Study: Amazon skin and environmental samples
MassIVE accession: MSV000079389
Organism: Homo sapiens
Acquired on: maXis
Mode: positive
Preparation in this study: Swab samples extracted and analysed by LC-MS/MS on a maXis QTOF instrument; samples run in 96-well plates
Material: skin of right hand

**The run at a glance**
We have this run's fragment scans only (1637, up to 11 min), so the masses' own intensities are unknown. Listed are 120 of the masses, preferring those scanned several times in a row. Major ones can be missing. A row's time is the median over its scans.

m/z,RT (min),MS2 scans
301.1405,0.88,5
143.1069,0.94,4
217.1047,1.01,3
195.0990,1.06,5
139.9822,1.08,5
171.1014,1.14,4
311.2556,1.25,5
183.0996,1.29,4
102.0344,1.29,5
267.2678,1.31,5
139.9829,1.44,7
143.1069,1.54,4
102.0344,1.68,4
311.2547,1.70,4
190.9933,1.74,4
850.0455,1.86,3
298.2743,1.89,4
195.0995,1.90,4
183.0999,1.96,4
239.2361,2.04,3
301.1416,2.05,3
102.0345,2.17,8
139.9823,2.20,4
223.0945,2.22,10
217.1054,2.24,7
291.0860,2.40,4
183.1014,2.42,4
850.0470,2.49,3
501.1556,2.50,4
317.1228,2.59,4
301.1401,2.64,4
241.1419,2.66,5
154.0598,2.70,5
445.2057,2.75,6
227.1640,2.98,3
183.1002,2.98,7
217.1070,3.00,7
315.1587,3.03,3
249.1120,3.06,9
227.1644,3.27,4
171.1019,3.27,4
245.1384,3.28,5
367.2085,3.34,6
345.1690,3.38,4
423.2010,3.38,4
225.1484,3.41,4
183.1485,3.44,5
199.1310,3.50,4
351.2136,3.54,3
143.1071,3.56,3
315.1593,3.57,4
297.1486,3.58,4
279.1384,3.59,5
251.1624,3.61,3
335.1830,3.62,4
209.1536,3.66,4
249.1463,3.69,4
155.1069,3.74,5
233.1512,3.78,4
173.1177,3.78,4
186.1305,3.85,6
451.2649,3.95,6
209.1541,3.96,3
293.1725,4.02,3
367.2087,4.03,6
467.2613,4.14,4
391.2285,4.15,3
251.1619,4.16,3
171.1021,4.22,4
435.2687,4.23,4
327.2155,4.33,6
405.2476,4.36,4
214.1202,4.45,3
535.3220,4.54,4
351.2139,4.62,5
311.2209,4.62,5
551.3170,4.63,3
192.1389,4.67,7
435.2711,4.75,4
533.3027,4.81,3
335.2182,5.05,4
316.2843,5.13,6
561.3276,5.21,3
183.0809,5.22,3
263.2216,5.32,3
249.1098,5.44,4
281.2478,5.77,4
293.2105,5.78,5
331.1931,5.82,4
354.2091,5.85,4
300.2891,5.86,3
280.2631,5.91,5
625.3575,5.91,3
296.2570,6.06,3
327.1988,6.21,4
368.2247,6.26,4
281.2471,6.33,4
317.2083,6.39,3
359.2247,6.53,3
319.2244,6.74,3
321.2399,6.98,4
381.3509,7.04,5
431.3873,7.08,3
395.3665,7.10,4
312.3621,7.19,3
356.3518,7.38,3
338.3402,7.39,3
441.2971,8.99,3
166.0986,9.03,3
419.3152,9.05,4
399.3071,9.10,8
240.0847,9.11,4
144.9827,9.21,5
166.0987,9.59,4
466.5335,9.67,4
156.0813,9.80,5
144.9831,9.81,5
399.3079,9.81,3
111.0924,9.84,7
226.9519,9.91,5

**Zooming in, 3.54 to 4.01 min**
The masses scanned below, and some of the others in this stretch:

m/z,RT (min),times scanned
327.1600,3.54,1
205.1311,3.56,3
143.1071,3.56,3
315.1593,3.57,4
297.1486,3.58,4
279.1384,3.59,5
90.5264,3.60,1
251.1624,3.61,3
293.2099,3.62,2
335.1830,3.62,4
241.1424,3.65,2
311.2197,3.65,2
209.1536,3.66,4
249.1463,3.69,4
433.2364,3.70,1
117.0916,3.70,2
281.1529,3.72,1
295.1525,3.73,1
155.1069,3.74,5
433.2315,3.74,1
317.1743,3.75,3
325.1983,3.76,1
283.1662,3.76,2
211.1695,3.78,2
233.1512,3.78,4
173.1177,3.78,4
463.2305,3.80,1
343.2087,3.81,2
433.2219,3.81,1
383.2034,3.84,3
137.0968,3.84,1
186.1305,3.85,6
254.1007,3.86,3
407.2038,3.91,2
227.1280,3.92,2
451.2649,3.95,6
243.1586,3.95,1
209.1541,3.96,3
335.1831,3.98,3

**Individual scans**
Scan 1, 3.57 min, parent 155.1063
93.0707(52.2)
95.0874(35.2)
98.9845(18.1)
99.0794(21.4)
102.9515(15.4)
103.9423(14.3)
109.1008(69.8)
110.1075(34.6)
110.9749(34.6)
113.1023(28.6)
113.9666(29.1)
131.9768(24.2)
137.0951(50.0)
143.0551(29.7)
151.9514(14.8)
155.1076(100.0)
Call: The ion is C9H15O2+.

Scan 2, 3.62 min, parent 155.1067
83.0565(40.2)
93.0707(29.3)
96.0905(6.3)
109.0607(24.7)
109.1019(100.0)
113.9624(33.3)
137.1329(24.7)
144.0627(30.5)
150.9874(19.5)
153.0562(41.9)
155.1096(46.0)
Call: Peaks explained: 109.1019 C8H13+, 93.0707 C7H9+. Likely formula C9H14O2 ([M+H]+, ion C9H15O2+).

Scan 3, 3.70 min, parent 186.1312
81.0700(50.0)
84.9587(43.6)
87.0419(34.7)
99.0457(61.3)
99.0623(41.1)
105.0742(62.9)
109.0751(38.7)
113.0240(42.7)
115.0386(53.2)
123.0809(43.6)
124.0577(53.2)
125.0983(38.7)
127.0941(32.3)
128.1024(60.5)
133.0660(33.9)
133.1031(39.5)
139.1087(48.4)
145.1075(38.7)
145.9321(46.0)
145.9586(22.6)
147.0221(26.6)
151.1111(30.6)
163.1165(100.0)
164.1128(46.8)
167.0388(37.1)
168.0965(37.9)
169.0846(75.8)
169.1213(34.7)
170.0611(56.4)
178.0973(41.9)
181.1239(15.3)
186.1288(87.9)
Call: Fragments with one fitting formula: 81.0700 C6H9+.

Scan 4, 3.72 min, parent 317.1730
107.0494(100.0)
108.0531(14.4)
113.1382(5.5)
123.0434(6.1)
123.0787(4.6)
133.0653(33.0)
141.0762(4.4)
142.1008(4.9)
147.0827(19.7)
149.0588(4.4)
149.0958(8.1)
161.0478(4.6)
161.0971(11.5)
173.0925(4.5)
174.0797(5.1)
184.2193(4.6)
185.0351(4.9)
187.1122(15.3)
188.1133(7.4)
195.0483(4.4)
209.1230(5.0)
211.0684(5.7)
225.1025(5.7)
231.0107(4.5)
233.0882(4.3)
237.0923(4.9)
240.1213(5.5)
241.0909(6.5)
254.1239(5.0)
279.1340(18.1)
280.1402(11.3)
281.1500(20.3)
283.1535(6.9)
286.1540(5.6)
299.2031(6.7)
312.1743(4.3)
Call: Fragment formulas: 187.1122 C13H15O+, 161.0971 C11H13O+, 149.0958 C10H13O+, 133.0653 C9H9O+, 123.0434 C7H7O2+, 107.0494 C7H7O+. Ion formula probably C17H26NaO4+. (p = 0.57)

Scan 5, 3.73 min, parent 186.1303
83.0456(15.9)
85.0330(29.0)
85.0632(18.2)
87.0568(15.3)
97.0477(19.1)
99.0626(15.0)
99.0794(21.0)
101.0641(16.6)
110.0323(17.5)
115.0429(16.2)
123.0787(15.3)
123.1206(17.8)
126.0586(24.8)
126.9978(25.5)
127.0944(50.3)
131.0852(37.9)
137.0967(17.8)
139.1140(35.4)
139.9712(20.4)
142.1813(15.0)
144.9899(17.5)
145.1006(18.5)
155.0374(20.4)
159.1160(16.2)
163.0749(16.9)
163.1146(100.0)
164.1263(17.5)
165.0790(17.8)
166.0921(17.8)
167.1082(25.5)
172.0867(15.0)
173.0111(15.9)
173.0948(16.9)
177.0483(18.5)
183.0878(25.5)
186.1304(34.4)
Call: No annotation.

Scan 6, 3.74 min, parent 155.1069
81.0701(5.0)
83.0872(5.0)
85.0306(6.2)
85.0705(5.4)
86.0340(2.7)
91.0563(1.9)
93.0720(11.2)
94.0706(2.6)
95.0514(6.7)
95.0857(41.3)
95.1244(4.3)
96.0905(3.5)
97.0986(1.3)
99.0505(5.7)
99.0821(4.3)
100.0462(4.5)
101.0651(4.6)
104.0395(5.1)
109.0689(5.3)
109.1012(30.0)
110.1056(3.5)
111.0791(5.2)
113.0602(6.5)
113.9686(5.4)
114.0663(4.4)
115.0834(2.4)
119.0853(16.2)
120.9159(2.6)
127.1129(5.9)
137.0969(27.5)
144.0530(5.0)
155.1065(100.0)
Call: The ion is C9H15O2+. A better scan would help confirm this. (p = 0.98).
Candidates for C9H14O2 [M+H]+, with the chance of each:
5-pentyl-3H-furan-2-one, CCCCCC1=CCC(=O)O1, p=0.17
(2-Hydroxymethyl-cyclohexyl)-acetic acid lactone, O=C1CC2CCCCC2CO1, p=0.03
3-(1-methyl-2-oxocyclopentyl)propanal, CC1(CCC=O)CCCC1=O, p=0.03
other, p=0.77

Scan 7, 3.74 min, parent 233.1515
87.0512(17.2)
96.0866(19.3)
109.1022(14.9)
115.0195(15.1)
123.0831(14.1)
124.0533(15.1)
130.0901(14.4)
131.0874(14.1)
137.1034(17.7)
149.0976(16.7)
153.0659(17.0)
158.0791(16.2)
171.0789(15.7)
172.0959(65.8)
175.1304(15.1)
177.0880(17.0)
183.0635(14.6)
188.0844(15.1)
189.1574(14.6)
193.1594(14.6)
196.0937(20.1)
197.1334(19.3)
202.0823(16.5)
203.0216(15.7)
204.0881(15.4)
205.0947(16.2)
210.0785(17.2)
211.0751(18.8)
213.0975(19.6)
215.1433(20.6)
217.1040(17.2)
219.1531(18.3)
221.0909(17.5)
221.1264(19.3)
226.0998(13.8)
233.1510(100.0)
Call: The ion is C13H22NaO2+. This ion alone may not settle the call. Some main peaks are unassigned, so the spectrum may be mixed.

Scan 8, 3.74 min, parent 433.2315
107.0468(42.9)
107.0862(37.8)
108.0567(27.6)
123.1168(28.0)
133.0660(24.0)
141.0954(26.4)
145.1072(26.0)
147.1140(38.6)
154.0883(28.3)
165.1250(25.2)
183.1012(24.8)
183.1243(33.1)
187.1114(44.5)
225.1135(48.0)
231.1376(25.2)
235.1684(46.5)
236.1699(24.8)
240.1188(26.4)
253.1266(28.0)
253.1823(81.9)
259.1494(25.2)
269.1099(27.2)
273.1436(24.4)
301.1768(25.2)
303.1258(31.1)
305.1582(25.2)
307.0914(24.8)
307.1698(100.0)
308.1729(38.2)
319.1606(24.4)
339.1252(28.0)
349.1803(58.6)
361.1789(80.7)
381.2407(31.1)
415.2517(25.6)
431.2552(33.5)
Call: Fragments with one fitting formula: 123.1168 C9H15+, 107.0862 C8H11+.

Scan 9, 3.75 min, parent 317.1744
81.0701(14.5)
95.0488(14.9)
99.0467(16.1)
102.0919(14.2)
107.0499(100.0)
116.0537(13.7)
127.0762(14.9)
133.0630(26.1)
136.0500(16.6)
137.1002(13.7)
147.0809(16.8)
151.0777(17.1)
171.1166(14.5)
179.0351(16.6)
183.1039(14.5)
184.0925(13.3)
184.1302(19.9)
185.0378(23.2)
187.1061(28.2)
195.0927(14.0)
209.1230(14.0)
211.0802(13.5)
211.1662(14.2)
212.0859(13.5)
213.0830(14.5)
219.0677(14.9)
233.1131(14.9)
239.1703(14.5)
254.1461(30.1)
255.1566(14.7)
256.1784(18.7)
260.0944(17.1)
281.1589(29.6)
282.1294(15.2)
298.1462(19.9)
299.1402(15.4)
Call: Fragments: 147.0809 C10H11O+, 107.0499 C7H7O+. Ion formula probably C19H25O4+. Some main peaks are unassigned, so the spectrum may be mixed.

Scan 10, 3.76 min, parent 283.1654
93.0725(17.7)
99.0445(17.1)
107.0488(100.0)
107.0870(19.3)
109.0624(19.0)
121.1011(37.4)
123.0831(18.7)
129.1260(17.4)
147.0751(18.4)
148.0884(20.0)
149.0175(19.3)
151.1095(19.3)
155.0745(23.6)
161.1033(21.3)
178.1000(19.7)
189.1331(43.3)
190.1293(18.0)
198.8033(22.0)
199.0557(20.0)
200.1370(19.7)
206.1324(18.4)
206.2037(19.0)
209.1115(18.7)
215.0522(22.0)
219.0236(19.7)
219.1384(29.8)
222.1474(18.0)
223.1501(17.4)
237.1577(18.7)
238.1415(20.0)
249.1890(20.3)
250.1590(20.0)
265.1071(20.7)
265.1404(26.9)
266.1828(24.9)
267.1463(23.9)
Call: Fragments with one fitting formula: 121.1011 C9H13+, 99.0445 C5H7O2+.

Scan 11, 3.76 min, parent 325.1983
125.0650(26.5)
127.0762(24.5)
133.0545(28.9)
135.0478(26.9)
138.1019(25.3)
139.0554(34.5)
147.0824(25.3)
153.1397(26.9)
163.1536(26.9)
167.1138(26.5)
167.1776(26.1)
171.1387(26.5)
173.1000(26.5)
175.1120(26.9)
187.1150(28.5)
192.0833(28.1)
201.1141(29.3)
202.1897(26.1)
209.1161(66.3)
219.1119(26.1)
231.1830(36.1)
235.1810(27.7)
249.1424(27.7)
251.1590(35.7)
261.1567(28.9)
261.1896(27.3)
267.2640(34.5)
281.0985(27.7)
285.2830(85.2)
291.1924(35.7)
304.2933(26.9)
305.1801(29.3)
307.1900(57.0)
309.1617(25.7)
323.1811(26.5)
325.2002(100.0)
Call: Ion formula probably C16H30NaO5+. A better scan would help confirm this. Some main peaks are unassigned, so the spectrum may be mixed.

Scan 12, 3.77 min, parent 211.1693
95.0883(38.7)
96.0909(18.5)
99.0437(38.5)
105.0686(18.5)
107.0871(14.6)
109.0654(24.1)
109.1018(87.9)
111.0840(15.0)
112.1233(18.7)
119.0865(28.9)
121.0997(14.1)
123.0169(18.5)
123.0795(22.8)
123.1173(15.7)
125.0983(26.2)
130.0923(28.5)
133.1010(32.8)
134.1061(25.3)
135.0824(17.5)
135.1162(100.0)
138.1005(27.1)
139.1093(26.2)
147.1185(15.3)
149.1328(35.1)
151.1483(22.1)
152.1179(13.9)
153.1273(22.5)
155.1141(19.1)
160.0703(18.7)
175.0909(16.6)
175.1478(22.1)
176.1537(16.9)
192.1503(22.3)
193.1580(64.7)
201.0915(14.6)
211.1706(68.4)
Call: Fragments: 193.1580 C13H21O+, 135.1162 C10H15+, 109.1018 C8H13+, 99.0437 C5H7O2+. The ion is C13H23O2+.

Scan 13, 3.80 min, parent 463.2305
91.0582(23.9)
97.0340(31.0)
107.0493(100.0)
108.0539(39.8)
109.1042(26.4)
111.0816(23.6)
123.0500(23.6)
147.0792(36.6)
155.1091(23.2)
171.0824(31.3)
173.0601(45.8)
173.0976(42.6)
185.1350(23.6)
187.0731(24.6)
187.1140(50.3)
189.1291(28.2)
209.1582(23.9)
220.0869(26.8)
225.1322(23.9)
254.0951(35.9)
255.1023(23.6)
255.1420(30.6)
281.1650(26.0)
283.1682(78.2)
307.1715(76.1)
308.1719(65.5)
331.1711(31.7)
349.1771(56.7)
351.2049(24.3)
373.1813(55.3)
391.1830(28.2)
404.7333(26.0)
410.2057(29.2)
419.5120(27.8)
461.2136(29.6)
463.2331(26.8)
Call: Ion formula probably C25H35O8+. A better scan would help confirm this.

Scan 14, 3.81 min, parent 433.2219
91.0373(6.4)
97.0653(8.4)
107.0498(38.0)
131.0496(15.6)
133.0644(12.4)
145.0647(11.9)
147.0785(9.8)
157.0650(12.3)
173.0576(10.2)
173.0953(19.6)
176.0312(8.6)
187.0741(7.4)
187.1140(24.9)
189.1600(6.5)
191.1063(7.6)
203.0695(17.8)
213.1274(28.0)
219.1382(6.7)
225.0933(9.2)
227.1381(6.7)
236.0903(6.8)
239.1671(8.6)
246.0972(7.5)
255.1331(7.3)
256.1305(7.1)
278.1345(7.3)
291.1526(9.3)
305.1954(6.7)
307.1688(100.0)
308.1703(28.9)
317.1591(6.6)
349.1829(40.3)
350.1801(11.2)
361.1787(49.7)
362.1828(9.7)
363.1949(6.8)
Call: Likely formula C24H32O7 ([M+H]+, ion C24H33O7+). (p = 0.94)

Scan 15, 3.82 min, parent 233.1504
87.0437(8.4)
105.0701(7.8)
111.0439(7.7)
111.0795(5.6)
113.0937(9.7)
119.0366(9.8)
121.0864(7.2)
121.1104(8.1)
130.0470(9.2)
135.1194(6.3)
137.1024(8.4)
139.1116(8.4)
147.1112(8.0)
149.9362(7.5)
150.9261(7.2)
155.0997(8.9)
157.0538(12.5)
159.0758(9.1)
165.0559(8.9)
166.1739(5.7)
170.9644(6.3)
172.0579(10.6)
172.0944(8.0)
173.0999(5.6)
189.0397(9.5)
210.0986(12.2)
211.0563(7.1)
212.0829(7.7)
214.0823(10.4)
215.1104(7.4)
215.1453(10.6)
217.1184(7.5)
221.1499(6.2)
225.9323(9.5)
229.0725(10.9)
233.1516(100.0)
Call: Ion formula probably C13H22NaO2+. This ion alone may not settle the call.

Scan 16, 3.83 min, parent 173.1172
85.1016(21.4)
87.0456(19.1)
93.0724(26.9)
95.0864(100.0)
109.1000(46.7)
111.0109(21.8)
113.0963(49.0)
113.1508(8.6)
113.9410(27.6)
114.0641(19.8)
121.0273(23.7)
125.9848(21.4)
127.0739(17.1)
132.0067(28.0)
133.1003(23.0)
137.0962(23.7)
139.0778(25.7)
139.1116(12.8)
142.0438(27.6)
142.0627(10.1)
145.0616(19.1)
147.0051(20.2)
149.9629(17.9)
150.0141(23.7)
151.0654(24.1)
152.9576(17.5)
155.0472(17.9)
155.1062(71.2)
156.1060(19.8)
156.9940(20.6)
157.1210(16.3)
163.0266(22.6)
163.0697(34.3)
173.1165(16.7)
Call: Likely formula C9H16O3 ([M+H]+, ion C9H17O3+).

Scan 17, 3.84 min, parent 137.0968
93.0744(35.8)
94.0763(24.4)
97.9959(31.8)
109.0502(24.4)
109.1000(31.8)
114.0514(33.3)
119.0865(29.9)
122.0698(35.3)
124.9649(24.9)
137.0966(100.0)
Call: Ion formula probably C9H13O+.

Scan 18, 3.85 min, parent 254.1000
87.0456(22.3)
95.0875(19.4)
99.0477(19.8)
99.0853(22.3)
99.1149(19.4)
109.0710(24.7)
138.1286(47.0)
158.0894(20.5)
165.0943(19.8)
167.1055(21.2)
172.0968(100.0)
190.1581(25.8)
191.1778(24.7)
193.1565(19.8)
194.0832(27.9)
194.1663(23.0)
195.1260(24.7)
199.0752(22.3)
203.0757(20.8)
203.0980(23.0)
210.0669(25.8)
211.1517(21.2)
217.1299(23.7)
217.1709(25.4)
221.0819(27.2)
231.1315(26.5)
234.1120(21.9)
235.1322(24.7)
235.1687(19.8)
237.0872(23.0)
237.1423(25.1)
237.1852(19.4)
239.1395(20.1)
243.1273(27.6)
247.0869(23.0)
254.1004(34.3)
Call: Ion formula probably C10H17NNaO5+. This ion alone may not settle the call. Some main peaks are unassigned, so the spectrum may be mixed.

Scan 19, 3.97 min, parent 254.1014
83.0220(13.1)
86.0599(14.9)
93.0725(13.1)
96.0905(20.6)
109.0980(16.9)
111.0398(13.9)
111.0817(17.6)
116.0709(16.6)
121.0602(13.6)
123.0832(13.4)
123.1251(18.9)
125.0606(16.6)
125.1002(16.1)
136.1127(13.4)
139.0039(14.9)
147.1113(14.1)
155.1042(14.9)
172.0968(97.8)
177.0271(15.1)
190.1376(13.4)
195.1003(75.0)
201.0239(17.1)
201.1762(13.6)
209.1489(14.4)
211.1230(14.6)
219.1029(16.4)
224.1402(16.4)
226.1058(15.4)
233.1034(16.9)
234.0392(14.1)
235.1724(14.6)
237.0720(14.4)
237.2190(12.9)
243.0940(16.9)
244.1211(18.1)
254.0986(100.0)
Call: Precursor loses CO to 226.1058. Fragments with one fitting formula: 136.1127 C9H14N+, 125.0606 C7H9O2+, 116.0709 C5H10NO2+, 86.0599 C4H8NO+.

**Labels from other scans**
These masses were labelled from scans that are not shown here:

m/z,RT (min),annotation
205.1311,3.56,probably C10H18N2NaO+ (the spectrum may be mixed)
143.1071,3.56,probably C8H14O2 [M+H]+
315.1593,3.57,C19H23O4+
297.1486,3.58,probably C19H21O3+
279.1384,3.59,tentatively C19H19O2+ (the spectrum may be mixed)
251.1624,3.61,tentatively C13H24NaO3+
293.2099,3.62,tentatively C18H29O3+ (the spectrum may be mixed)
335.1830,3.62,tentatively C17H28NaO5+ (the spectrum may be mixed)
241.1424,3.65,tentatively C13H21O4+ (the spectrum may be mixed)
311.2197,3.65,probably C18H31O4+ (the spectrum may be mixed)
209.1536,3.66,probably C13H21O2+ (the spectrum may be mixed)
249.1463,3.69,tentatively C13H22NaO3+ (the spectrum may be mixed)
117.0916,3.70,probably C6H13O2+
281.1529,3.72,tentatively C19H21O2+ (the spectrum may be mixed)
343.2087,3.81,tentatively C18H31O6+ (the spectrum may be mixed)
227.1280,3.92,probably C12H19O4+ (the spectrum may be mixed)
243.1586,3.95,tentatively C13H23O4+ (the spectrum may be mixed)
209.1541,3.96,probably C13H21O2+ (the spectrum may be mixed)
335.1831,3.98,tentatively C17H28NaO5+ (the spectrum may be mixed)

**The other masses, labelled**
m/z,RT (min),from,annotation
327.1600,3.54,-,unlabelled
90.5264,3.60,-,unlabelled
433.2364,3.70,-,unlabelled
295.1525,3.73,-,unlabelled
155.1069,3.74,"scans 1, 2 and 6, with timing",probably [M+H-H2O]+ of the molecule that gives 173.1177 (C9H16O3)
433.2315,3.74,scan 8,unlabelled
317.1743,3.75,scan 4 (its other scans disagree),tentatively C17H26NaO4+
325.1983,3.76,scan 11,tentatively C16H30NaO5+ (the spectrum may be mixed)
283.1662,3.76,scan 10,unlabelled
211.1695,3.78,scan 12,probably C13H23O2+
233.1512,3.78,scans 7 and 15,probably C13H22NaO2+ (the spectrum may be mixed)
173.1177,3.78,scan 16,probably C9H16O3 [M+H]+
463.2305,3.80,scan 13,tentatively C25H35O8+
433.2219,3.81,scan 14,probably C24H32O7 [M+H]+
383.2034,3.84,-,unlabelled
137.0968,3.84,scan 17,tentatively C9H13O+
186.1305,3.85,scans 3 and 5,unlabelled
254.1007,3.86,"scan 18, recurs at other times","tentatively C10H17NNaO5+ (the spectrum may be mixed) (perhaps background, or a peak's tail)"
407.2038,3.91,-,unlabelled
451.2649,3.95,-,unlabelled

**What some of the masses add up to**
- At 3.78 min, 2 masses probably come from one molecule, C9H16O3: 173.1177 [M+H]+ and 155.1069 [M+H-H2O]+.